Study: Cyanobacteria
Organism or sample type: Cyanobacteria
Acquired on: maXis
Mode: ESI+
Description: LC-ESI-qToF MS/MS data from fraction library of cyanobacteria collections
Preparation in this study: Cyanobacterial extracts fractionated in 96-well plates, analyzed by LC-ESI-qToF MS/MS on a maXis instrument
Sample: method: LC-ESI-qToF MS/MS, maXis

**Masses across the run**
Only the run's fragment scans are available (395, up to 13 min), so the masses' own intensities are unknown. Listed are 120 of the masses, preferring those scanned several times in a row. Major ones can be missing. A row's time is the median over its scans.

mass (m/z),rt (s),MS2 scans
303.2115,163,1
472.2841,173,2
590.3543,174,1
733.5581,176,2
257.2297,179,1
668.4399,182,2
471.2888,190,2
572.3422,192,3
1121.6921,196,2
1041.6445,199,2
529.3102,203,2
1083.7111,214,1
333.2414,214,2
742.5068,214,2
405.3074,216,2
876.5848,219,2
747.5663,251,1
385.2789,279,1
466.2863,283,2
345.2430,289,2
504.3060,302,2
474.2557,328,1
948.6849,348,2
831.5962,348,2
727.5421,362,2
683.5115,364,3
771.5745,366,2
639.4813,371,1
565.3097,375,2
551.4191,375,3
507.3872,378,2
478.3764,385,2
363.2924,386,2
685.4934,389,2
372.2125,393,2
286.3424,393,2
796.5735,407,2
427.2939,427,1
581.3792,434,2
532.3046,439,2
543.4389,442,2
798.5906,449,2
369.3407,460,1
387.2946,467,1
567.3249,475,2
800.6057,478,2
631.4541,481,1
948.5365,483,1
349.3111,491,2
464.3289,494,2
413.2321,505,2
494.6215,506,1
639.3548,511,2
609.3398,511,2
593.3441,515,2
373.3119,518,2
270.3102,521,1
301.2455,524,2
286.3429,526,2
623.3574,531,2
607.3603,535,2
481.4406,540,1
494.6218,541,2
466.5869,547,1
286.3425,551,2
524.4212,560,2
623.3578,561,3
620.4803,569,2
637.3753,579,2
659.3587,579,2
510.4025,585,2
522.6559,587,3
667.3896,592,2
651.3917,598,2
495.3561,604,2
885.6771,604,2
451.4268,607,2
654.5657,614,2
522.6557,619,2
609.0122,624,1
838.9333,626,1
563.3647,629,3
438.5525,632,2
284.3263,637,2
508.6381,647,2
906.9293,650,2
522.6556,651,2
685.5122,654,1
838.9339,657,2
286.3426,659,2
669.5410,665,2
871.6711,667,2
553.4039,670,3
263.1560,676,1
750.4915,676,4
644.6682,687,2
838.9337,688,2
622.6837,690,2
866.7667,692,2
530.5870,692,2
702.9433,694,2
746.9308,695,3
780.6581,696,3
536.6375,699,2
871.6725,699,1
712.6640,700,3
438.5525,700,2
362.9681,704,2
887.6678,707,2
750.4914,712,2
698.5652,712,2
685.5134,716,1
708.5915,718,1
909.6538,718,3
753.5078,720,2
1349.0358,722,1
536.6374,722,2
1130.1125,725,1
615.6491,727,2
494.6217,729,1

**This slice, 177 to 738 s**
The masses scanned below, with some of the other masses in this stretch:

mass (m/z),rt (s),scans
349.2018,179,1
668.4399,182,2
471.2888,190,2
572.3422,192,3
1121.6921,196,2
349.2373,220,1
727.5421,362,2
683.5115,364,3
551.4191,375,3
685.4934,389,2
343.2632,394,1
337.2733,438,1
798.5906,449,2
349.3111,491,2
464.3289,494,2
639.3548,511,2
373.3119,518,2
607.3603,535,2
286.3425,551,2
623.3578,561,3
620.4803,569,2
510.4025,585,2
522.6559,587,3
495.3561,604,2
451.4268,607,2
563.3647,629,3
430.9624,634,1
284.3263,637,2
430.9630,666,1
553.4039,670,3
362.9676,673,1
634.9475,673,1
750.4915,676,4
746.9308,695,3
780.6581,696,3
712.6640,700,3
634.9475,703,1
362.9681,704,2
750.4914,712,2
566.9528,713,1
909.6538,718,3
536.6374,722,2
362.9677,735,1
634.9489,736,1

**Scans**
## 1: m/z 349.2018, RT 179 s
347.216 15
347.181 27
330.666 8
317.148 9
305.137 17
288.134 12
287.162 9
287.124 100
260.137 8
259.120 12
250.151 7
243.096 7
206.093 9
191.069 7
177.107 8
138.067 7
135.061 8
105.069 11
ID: Ion formula probably C20H29O5+. A better scan would help confirm this. Some main peaks are unassigned, so the spectrum may be mixed.

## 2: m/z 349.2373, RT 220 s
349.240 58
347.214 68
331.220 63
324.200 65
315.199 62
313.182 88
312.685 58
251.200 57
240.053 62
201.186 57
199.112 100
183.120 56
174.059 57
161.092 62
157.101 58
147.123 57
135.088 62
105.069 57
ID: Ion formula probably C21H33O4+. Some main peaks are unassigned, so the spectrum may be mixed.

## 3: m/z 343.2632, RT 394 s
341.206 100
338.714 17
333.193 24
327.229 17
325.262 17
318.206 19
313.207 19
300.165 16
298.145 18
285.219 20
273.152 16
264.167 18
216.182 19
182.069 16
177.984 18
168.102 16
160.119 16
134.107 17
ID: Ion formula probably C23H35O2+. This ion alone may not settle the call.

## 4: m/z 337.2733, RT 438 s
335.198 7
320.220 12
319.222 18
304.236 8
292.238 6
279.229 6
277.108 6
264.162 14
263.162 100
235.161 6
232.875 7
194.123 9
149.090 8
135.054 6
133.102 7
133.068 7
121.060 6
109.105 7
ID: Ion formula probably C21H37O3+. A better scan would help confirm this. Some main peaks are unassigned, so the spectrum may be mixed.

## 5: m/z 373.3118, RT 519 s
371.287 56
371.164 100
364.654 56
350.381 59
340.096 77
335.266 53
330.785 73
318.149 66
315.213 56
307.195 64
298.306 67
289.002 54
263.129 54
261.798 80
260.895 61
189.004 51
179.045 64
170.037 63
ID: Ion formula probably C25H41O2+. This ion alone may not settle the call.

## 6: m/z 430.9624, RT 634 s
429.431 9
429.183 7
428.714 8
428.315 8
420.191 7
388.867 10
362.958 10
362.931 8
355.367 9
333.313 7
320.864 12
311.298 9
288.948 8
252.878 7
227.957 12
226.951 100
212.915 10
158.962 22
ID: Likely inorganic or metal-containing ion. A better scan would help confirm this. (p = 0.71)

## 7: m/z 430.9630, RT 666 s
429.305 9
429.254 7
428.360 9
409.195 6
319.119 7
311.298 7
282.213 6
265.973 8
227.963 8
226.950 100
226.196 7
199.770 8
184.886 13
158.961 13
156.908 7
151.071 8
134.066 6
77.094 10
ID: Likely inorganic or metal-containing ion. A better scan would help confirm this. (p = 0.71)

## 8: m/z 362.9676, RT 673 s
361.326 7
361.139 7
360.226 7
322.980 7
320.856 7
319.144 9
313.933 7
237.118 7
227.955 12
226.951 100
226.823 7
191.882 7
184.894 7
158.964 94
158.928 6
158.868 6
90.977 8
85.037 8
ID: Likely inorganic or metal-containing ion. (p = 0.80)

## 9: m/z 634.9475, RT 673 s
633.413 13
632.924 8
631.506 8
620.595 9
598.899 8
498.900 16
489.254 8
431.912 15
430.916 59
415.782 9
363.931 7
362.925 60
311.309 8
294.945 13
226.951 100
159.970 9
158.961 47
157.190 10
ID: Likely inorganic or metal-containing ion. (p = 0.80)

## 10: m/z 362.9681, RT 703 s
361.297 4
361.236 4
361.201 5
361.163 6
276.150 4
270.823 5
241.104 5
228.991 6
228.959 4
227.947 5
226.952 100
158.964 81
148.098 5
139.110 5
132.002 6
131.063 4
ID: Likely inorganic or metal-containing ion. (p = 0.80)

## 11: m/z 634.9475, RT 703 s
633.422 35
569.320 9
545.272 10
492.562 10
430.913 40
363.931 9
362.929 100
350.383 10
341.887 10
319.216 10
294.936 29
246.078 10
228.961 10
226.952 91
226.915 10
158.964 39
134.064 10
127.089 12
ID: Likely inorganic or metal-containing ion. A better scan would help confirm this. (p = 0.72)

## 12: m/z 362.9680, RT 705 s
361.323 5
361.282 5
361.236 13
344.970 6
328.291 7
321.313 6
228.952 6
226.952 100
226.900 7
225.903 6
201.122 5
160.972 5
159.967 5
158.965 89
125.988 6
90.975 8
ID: Likely inorganic or metal-containing ion. (p = 0.80)

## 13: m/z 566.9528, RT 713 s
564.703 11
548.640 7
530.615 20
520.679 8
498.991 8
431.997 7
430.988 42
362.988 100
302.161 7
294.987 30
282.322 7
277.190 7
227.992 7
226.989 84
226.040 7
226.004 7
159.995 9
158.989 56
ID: Likely inorganic or metal-containing ion. A better scan would help confirm this. (p = 0.59)

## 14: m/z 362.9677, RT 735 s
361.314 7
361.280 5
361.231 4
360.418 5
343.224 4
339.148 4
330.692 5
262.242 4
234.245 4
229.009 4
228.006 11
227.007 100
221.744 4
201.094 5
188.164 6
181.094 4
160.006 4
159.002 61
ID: Likely inorganic or metal-containing ion. A better scan would help confirm this. (p = 0.70)

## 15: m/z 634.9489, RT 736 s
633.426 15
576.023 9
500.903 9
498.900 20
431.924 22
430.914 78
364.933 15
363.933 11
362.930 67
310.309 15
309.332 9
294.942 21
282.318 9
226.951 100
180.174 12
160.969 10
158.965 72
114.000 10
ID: Likely inorganic or metal-containing ion. A better scan would help confirm this. (p = 0.74)

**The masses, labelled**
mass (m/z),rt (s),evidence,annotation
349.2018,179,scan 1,tentatively C20H29O5+ (the spectrum may be mixed)
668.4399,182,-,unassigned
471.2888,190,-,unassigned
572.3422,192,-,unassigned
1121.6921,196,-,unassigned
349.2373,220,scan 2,tentatively C21H33O4+ (the spectrum may be mixed)
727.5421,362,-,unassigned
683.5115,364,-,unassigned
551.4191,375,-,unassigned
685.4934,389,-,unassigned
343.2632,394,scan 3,tentatively C23H35O2+
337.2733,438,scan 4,tentatively C21H37O3+ (the spectrum may be mixed)
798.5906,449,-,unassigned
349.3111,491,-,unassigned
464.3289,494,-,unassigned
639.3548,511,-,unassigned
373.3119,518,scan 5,tentatively C25H41O2+
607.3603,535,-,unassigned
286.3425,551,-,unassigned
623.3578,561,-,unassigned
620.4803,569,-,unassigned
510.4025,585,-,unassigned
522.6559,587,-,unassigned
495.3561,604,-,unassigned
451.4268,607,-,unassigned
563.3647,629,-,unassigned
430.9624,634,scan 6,probably an inorganic or metal-containing ion
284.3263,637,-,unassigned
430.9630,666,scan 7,probably an inorganic or metal-containing ion
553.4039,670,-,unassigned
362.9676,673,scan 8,probably an inorganic or metal-containing ion
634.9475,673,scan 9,probably an inorganic or metal-containing ion
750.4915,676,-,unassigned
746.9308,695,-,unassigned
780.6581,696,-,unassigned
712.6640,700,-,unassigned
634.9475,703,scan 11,probably an inorganic or metal-containing ion
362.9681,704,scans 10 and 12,probably an inorganic or metal-containing ion
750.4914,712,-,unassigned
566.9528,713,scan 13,probably an inorganic or metal-containing ion
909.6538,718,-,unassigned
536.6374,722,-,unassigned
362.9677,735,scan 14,probably an inorganic or metal-containing ion
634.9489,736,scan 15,probably an inorganic or metal-containing ion